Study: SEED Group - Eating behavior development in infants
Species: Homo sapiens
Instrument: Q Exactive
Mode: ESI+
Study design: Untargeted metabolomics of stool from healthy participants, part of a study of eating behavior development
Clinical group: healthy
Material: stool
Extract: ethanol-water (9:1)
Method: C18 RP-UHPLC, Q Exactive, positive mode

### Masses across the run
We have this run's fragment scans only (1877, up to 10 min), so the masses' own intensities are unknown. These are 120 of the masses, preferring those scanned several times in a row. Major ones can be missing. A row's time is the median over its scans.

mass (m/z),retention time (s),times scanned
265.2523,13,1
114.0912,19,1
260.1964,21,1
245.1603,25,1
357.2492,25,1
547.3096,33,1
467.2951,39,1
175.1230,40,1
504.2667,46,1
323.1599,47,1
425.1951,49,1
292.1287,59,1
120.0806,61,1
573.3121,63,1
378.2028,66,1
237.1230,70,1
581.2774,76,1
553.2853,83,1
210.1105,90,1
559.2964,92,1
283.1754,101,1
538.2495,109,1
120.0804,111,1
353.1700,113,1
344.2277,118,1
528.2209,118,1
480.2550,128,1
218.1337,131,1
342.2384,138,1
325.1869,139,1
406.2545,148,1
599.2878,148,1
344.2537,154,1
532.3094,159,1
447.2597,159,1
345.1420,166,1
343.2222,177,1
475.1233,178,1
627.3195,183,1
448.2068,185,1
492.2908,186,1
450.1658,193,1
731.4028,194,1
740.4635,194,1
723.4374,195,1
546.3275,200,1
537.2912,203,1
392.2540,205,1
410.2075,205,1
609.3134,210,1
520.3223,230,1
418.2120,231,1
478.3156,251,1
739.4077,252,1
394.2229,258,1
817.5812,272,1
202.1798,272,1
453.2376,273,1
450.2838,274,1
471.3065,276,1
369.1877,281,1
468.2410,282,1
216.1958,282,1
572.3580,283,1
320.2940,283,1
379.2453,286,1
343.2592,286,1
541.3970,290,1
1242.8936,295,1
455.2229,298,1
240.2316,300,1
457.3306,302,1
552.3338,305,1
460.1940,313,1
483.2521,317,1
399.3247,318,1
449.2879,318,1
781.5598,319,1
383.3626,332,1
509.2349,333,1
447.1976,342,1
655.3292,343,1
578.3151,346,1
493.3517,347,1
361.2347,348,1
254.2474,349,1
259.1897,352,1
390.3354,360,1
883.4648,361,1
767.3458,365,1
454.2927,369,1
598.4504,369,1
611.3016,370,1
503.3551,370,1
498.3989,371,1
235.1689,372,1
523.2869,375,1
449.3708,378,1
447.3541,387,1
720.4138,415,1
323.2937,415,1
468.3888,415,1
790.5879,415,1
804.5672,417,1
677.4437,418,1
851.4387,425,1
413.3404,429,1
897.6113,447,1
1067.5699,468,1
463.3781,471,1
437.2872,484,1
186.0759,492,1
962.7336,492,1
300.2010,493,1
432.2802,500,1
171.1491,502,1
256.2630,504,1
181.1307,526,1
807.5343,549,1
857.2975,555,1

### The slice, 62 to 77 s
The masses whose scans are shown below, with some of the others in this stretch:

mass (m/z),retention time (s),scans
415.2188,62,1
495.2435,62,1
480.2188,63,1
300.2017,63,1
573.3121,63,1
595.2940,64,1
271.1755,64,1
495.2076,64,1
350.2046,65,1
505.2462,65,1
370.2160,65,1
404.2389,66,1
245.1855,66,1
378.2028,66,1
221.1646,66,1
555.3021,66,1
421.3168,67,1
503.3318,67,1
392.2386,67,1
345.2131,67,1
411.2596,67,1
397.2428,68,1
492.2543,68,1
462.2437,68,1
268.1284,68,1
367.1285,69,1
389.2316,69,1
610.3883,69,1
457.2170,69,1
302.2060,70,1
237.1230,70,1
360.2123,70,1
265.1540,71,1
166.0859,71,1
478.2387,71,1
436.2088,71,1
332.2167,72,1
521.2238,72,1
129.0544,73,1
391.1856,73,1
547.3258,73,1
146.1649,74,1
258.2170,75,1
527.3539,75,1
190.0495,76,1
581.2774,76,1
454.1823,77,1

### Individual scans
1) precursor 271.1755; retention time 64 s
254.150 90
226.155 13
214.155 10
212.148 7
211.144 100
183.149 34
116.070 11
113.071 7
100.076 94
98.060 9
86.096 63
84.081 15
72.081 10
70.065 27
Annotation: C12H23N4O3+; most likely C12H22N4O3 as [M+H]+. No structure assigned.
Peak formulas, by exact mass: 254.150: C12H20N3O3+ (loss of NH3); 226.155: C11H20N3O2+ (loss of CH3NO); 214.155: C10H20N3O2+ (loss of C2H3NO); 211.144: C11H19N2O2+ (loss of CH4N2O); 183.149: C10H19N2O+ (loss of C2H4N2O2); 116.070: C5H10NO2+ (loss of C7H13N3O); 113.071: C5H9N2O+ (loss of C7H14N2O2); 100.076: C5H10NO+ (loss of C7H13N3O2); 98.060: C5H8NO+ (loss of C7H15N3O2); 86.096: C5H12N+ (loss of C7H11N3O3); 84.081: C5H10N+ (loss of C7H13N3O3); 72.081: C4H10N+ (loss of C8H13N3O3); 70.065: C4H8N+
Chance of each structure for C12H22N4O3 [M+H]+: CC(C)CC1NC(=O)C(CCCNC(N)=O)NC1=O, p=0.48; none of these, p=0.52

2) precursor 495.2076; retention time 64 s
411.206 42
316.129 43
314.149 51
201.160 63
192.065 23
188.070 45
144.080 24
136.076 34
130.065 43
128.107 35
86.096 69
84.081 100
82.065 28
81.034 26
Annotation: Low-mass fragments fit 144.080 C10H10N+, 136.076 C8H10NO+, 130.065 C9H8N+, 128.107 C7H14NO+, 86.096 C5H12N+, 84.081 C5H10N+, 82.065 C5H8N+, 81.034 C5H5O+.

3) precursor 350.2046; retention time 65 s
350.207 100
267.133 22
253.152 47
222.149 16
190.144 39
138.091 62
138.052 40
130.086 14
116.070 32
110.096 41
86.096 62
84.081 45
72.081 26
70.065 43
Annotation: Low-mass fragments fit 138.091 C8H12NO+, 130.086 C6H12NO2+, 116.070 C5H10NO2+, 110.096 C7H12N+, 86.096 C5H12N+, 84.081 C5H10N+, 72.081 C4H10N+, 70.065 C4H8N+.

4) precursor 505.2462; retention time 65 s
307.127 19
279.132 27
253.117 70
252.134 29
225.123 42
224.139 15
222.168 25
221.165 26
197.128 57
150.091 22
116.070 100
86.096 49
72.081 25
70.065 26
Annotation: Low-mass fragments fit 150.091 C9H12NO+, 116.070 C5H10NO2+, 86.096 C5H12N+, 72.081 C4H10N+, 70.065 C4H8N+.

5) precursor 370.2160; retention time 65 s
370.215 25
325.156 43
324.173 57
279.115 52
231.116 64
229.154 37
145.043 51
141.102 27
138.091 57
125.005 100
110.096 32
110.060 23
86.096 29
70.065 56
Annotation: Formula candidates: C18H32N3O3S+ 0.14. Precursor loses C2H6O to 324.173. Low-mass fragments fit 138.091 C8H12NO+, 110.096 C7H12N+, 110.060 C6H8NO+, 86.096 C5H12N+, 70.065 C4H8N+.

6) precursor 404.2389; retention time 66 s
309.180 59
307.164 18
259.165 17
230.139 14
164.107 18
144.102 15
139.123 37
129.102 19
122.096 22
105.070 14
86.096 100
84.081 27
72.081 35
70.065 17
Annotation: Ion formula probably C18H34N3O7+. This ion alone may not settle the call.
Peak formulas, by exact mass: 309.180: C16H25N2O4+; 307.164: C16H23N2O4+; 259.165: C12H23N2O4+ (loss of C6H11NO3); 230.139: C11H20NO4+ (loss of C7H14N2O3); 164.107: C10H14NO+; 144.102: C7H14NO2+; 139.123: C8H15N2+; 129.102: C6H13N2O+; 122.096: C8H12N+; 105.070: C8H9+; 86.096: C5H12N+; 84.081: C5H10N+; 72.081: C4H10N+; 70.065: C4H8N+

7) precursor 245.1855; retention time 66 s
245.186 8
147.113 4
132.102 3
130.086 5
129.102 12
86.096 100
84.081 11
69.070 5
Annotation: Level 3: C12H24N2O3 | [M+H]+ | Leucylleucine or isomer | CC(C)CC(N)C(=O)NC(CC(C)C)C(=O)O The spectrum does not separate it from H-Leu-Ile-OH (CCC(C)C(NC(=O)C(N)CC(C)C)C(=O)O). Belongs to Organic acids and derivatives / Carboxylic acids and derivatives.
Peak formulas, by exact mass: 245.186: precursor; 132.102: C6H14NO2+ (loss of C6H11NO); 129.102: C6H13N2O+ (loss of C6H12O2); 86.096: C5H12N+ (loss of C7H13NO3); 84.081: C5H10N+ (loss of C7H15NO3)

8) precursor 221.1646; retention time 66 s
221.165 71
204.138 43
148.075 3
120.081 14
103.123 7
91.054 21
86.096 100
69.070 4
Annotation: The ion is C13H21N2O+.
Peak formulas, by exact mass: 221.165: precursor; 204.138: C13H18NO+ (loss of NH3); 120.081: C8H10N+ (loss of C5H11NO); 103.123: C5H15N2+ (loss of C8H6O); 91.054: C7H7+ (loss of C6H14N2O); 86.096: C5H12N+ (loss of C8H9NO)

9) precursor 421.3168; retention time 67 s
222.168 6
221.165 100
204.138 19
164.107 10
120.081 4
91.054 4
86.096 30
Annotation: Formula candidates: C23H41N4O3+ 0.72. Top candidate: [M+H]+ of C23H40N4O3. Assuming C23H41N4O3+: fragment formulas: 221.165 C13H21N2O+, 204.138 C13H18NO+, 164.107 C10H14NO+, 120.081 C8H10N+, 86.096 C5H12N+.

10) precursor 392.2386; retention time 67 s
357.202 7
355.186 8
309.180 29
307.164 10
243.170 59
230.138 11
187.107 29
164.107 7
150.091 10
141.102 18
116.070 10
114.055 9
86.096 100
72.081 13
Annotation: Ion formula probably C17H34N3O7+. This ion alone may not settle the call.
Peak formulas, by exact mass: 357.202: C17H29N2O6+ (loss of H2O + NH3); 309.180: C16H25N2O4+; 307.164: C16H23N2O4+; 243.170: C12H23N2O3+ (loss of C5H11NO4); 230.138: C11H20NO4+ (loss of C6H14N2O3); 187.107: C8H15N2O3+; 164.107: C10H14NO+; 150.091: C9H12NO+; 141.102: C7H13N2O+; 116.070: C5H10NO2+; 114.055: C5H8NO2+; 86.096: C5H12N+; 72.081: C4H10N+

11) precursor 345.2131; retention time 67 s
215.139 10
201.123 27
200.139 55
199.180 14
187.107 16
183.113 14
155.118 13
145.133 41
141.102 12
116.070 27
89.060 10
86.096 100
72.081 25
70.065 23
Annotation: Tentatively Asn-Ile-Val, CCC(C)C(NC(=O)C(N)CC(N)=O)C(=O)NC(C(=O)O)C(C)C or a related isomer (C15H28N4O5, [M+H]+).
Peak formulas, by exact mass: 215.139: C10H19N2O3+ (loss of C5H10N2O2); 201.123: C9H17N2O3+ (loss of C6H12N2O2); 200.139: C9H18N3O2+ (loss of C6H11NO3); 199.180: C11H23N2O+ (loss of C4H6N2O4); 187.107: C8H15N2O3+ (loss of C7H14N2O2); 183.113: C9H15N2O2+ (loss of C6H14N2O3); 155.118: C8H15N2O+ (loss of C7H14N2O4); 145.133: C7H17N2O+; 141.102: C7H13N2O+; 116.070: C5H10NO2+; 89.060: C4H9O2+; 86.096: C5H12N+; 72.081: C4H10N+; 70.065: C4H8N+
Chance of each structure for C15H28N4O5 [M+H]+: Asn-Ile-Val, CCC(C)C(NC(=O)C(N)CC(N)=O)C(=O)NC(C(=O)O)C(C)C, p=0.29; Asn-Leu-Val, CC(C)CC(NC(=O)C(N)CC(N)=O)C(=O)NC(C(=O)O)C(C)C, p=0.07; none of these, p=0.64

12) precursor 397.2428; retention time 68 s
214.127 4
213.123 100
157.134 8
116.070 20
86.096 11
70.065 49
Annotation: C19H33N4O5+; most likely C19H32N4O5 as [M+H]+. No structure assigned. Likely class: Polypeptides.
Peak formulas, by exact mass: 213.123: C10H17N2O3+ (loss of C9H16N2O2); 157.134: C8H17N2O+; 116.070: C5H10NO2+; 86.096: C5H12N+; 70.065: C4H8N+
Chance of each structure for C19H32N4O5 [M+H]+: CC(C)CC(NC(=O)C(C)N)C(=O)N1CCCC1C(=O)N1CCCC1C(=O)O (in silico), p=0.09; CCC(C)C(NC(=O)C(C)N)C(=O)N1CCCC1C(=O)N1CCCC1C(=O)O (in silico), p=0.07; CC(C)CC(N)C(=O)NC(C)C(=O)N1CCCC1C(=O)N1CCCC1C(=O)O (in silico), p=0.03; none of these, p=0.81

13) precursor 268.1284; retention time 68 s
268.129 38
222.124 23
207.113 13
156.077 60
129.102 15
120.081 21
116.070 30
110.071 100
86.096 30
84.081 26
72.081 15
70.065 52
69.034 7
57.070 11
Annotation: C12H18N3O4+; most likely C12H17N3O4 as [M+H]+. No structure assigned. Likely class: Carboxylic acids and derivatives.
Peak formulas, by exact mass: 268.129: precursor; 222.124: C11H16N3O2+ (loss of CH2O2); 207.113: C11H15N2O2+ (loss of CH3NO2); 156.077: C6H10N3O2+ (loss of C6H8O2); 129.102: C6H13N2O+ (loss of C6H5NO3); 120.081: C8H10N+ (loss of C4H8N2O4); 116.070: C5H10NO2+ (loss of C7H8N2O2); 110.071: C5H8N3+ (loss of C7H10O4); 86.096: C5H12N+ (loss of C7H6N2O4); 84.081: C5H10N+ (loss of C7H8N2O4); 72.081: C4H10N+ (loss of C8H8N2O4); 70.065: C4H8N+ (loss of C8H10N2O4); 69.034: C4H5O+ (loss of C8H13N3O3); 57.070: C4H9+

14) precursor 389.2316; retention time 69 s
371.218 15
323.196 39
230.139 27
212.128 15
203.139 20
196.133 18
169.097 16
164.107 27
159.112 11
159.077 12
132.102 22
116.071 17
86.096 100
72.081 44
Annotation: Low-mass fragments fit 169.097 C8H13N2O2+, 164.107 C10H14NO+, 159.077 C6H11N2O3+, 132.102 C6H14NO2+, 116.071 C5H10NO2+, 86.096 C5H12N+, 72.081 C4H10N+.

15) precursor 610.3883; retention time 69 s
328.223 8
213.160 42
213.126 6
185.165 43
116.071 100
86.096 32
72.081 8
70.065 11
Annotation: Low-mass fragments fit 116.071 C5H10NO2+, 86.096 C5H12N+, 72.081 C4H10N+, 70.065 C4H8N+.

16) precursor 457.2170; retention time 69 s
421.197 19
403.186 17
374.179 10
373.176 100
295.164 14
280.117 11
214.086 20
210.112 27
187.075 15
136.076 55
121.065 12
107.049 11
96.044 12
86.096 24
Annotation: C21H33N2O9+; most likely C21H32N2O9 as [M+H]+. No structure assigned. Likely class: Carboxylic acids and derivatives.
Peak formulas, by exact mass: 421.197: C21H29N2O7+ (loss of 2 H2O); 403.186: C21H27N2O6+ (loss of 3 H2O); 373.176: C20H25N2O5+; 295.164: C15H23N2O4+ (loss of C6H10O5); 280.117: C14H18NO5+ (loss of C7H15NO4); 214.086: C13H12NO2+; 210.112: C11H16NO3+; 187.075: C12H11O2+; 136.076: C8H10NO+; 121.065: C8H9O+; 107.049: C7H7O+; 96.044: C5H6NO+; 86.096: C5H12N+

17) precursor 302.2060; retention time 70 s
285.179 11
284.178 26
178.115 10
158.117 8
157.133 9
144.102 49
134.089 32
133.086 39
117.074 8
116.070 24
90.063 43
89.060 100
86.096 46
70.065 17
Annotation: C14H28N3O4+; most likely C14H27N3O4 as [M+H]+. No structure assigned. A better scan would help confirm this.
Peak formulas, by exact mass: 158.117: C8H16NO2+ (loss of C6H12N2O2); 157.133: C8H17N2O+ (loss of C6H11NO3); 144.102: C7H14NO2+ (loss of C7H14N2O2); 116.070: C5H10NO2+ (loss of C9H18N2O2); 86.096: C5H12N+; 70.065: C4H8N+

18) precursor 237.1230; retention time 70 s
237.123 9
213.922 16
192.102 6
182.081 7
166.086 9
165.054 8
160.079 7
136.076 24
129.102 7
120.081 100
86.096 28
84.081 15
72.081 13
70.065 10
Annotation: C12H17N2O3+; most likely C12H16N2O3 as [M+H]+. No structure assigned.
Peak formulas, by exact mass: 237.123: precursor; 192.102: C11H14NO2+ (loss of CH3NO); 182.081: C9H12NO3+ (loss of C3H5N); 166.086: C9H12NO2+ (loss of C3H5NO); 165.054: C9H9O3+ (loss of C3H8N2); 136.076: C8H10NO+ (loss of C4H7NO2); 129.102: C6H13N2O+ (loss of C6H4O2); 120.081: C8H10N+ (loss of C4H7NO3); 86.096: C5H12N+ (loss of C7H5NO3); 84.081: C5H10N+ (loss of C7H7NO3); 72.081: C4H10N+ (loss of C8H7NO3); 70.065: C4H8N+ (loss of C8H9NO3)

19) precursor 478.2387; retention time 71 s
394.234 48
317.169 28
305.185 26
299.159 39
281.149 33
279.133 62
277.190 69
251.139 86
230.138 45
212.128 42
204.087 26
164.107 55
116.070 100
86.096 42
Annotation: C20H36N3O10+; most likely C20H35N3O10 as [M+H]+. No structure assigned.
Peak formulas, by exact mass: 317.169: C14H25N2O6+ (loss of C6H11NO4); 305.185: C17H25N2O3+; 299.159: C14H23N2O5+ (loss of C6H13NO5); 281.149: C14H21N2O4+ (loss of C6H15NO6); 277.190: C16H25N2O2+; 251.139: C13H19N2O3+; 230.138: C11H20NO4+; 212.128: C11H18NO3+; 204.087: C8H14NO5+; 164.107: C10H14NO+; 116.070: C5H10NO2+; 86.096: C5H12N+
Chance of each structure for C20H35N3O10 [M+H]+: CC(C)CC(NC(=O)C(CO)NCC(=O)C(O)C(O)C(O)CO)C(=O)N1CCCC1C(=O)O (in silico), p=0.07; CCC(C)C(NC(=O)C(CO)NCC(=O)C(O)C(O)C(O)CO)C(=O)N1CCCC1C(=O)O (in silico), p=0.03; none of these, p=0.90

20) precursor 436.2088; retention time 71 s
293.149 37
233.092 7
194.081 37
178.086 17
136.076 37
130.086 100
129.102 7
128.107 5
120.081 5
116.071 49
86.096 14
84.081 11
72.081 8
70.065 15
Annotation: Ion formula probably C21H30N3O7+.
Peak formulas, by exact mass: 293.149: C15H21N2O4+ (loss of C6H9NO3); 233.092: C12H13N2O3+; 194.081: C10H12NO3+; 178.086: C10H12NO2+; 136.076: C8H10NO+; 130.086: C6H12NO2+; 129.102: C6H13N2O+; 128.107: C7H14NO+; 120.081: C8H10N+; 116.071: C5H10NO2+; 86.096: C5H12N+; 84.081: C5H10N+; 72.081: C4H10N+; 70.065: C4H8N+

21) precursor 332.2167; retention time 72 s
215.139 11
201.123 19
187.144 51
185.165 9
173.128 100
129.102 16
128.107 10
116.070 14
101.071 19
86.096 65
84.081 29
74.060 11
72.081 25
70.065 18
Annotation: C15H30N3O5+; most likely C15H29N3O5 as [M+H]+. No structure assigned.
Peak formulas, by exact mass: 215.139: C10H19N2O3+ (loss of C5H11NO2); 201.123: C9H17N2O3+ (loss of C6H13NO2); 187.144: C9H19N2O2+ (loss of C6H11NO3); 185.165: C10H21N2O+ (loss of C5H9NO4); 173.128: C8H17N2O2+ (loss of C7H13NO3); 129.102: C6H13N2O+; 128.107: C7H14NO+; 116.070: C5H10NO2+; 101.071: C4H9N2O+; 86.096: C5H12N+; 84.081: C5H10N+; 74.060: C3H8NO+; 72.081: C4H10N+; 70.065: C4H8N+
Chance of each structure for C15H29N3O5 [M+H]+: Thr-Val-Leu, CC(C)CC(NC(=O)C(NC(=O)C(N)C(C)O)C(C)C)C(=O)O, p=0.20; Thr-Val-Ile, CCC(C)C(NC(=O)C(NC(=O)C(N)C(C)O)C(C)C)C(=O)O, p=0.14; none of these, p=0.66

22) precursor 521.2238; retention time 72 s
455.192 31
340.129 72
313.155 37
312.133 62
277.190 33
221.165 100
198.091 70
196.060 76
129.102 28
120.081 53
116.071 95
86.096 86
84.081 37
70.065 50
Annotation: Formula candidates: C24H33N4O9+ 0.08. Low-mass fragments fit 129.102 C6H13N2O+, 120.081 C8H10N+, 116.071 C5H10NO2+, 86.096 C5H12N+, 84.081 C5H10N+, 70.065 C4H8N+.

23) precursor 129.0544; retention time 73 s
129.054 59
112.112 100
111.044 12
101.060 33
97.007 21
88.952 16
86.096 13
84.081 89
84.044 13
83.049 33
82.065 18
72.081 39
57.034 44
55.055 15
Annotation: Precursor loses H2O to 111.044, CO to 101.060, CH2O2 to 83.049, C2H2O3 to 55.055. Low-mass fragments fit 111.044 C6H7O2+, 101.060 C5H9O2+, 84.044 C4H6NO+, 83.049 C5H7O+, 57.034 C3H5O+, 55.055 C4H7+.

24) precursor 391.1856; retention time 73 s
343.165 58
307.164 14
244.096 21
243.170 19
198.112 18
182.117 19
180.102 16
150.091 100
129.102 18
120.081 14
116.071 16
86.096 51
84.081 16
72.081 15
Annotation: Ion formula probably C20H27N2O6+.
Peak formulas, by exact mass: 343.165: C19H23N2O4+ (loss of CH4O2); 307.164: C16H23N2O4+ (loss of C4H4O2); 244.096: C14H14NO3+ (loss of C6H13NO3); 243.170: C12H23N2O3+ (loss of C8H4O3); 198.112: C10H16NO3+ (loss of C10H11NO3); 182.117: C10H16NO2+; 180.102: C10H14NO2+; 150.091: C9H12NO+; 129.102: C6H13N2O+; 120.081: C8H10N+; 116.071: C5H10NO2+; 86.096: C5H12N+; 84.081: C5H10N+; 72.081: C4H10N+

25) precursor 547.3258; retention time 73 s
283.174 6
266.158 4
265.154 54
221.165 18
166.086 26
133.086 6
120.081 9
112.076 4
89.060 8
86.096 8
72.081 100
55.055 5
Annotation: Low-mass fragments fit 133.086 C6H13O3+, 120.081 C8H10N+, 89.060 C4H9O2+, 86.096 C5H12N+, 72.081 C4H10N+.

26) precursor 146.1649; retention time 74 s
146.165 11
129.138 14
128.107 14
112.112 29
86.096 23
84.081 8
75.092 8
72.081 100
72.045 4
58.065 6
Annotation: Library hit: spermidine; C7H19N3; [M+H]+; NCCCCNCCCN.
Peak formulas, by exact mass: 146.165: precursor; 129.138: C7H17N2+ (loss of NH3); 75.092: C3H11N2+ (loss of C4H9N); 72.081: C4H10N+ from *CCCCN; 58.065: C3H8N+ (loss of C4H12N2)

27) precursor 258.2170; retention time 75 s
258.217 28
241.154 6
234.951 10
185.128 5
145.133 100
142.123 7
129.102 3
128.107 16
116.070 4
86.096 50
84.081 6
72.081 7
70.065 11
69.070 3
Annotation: C13H28N3O2+; most likely C13H27N3O2 as [M+H]+. No structure assigned. Likely class: Carboxylic acids and derivatives.
Peak formulas, by exact mass: 258.217: precursor; 185.128: C9H17N2O2+ (loss of C4H11N); 145.133: C7H17N2O+ (loss of C6H11NO); 142.123: C8H16NO+ (loss of C5H12N2O); 128.107: C7H14NO+ (loss of C6H14N2O); 116.070: C5H10NO2+ (loss of C8H18N2); 86.096: C5H12N+ (loss of C8H16N2O2); 84.081: C5H10N+ (loss of C8H18N2O2); 72.081: C4H10N+ (loss of C9H18N2O2); 70.065: C4H8N+ (loss of C9H20N2O2)
Chance of each structure for C13H27N3O2 [M+H]+: CCC(C)C(N)C(=O)NCCCCCNC(C)=O (in silico), p=0.19; CC(=O)NCCCCCNC(=O)C(N)CC(C)C (in silico), p=0.03; none of these, p=0.78

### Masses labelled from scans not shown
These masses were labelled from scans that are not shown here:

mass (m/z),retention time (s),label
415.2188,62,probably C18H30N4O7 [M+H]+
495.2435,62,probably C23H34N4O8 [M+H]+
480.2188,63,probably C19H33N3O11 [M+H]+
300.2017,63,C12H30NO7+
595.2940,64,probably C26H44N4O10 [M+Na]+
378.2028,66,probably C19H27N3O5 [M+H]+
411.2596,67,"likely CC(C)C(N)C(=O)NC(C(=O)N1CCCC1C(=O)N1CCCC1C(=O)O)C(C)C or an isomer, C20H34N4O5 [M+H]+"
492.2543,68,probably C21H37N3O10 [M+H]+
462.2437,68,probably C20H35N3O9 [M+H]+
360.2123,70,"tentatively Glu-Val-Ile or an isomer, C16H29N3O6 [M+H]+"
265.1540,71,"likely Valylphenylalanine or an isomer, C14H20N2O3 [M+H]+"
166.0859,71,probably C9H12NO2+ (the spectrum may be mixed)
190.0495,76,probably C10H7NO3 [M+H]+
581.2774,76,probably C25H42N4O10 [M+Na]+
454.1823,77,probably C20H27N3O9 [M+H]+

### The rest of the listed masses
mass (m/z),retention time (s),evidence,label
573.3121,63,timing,probably [M+H]+ of the molecule that gives 595.2940 (C26H44N4O10)
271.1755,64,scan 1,probably C12H22N4O3 [M+H]+
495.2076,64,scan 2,unknown
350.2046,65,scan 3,unknown
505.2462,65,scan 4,unknown
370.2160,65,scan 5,unknown
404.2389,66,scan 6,tentatively C18H34N3O7+
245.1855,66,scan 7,"tentatively Leucylleucine or an isomer, C12H24N2O3 [M+H]+"
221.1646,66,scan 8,C13H21N2O+
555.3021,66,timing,probably [M+H-H2O]+ of the molecule that gives 595.2940 (C26H44N4O10)
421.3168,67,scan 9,unknown
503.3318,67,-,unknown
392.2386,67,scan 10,tentatively C17H34N3O7+
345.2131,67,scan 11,"tentatively Asn-Ile-Val or an isomer, C15H28N4O5 [M+H]+"
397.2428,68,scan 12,probably C19H32N4O5 [M+H]+
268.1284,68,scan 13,probably C12H17N3O4 [M+H]+
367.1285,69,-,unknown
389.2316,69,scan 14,unknown
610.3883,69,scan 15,unknown
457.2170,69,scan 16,probably C21H32N2O9 [M+H]+
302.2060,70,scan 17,probably C14H27N3O4 [M+H]+
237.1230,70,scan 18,probably C12H16N2O3 [M+H]+
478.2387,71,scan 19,probably C20H35N3O10 [M+H]+
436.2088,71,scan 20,tentatively C21H30N3O7+
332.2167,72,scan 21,probably C15H29N3O5 [M+H]+
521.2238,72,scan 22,unknown
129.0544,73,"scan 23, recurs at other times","unknown (perhaps background, or a peak's tail)"
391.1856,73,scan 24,tentatively C20H27N2O6+
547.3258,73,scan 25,unknown
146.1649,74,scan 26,"putatively spermidine, C7H19N3 [M+H]+"
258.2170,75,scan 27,probably C13H27N3O2 [M+H]+
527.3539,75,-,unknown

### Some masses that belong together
- At 64 s, 3 masses probably come from one molecule, C26H44N4O10: 595.2940 [M+Na]+, 573.3121 [M+H]+ and 555.3021 [M+H-H2O]+.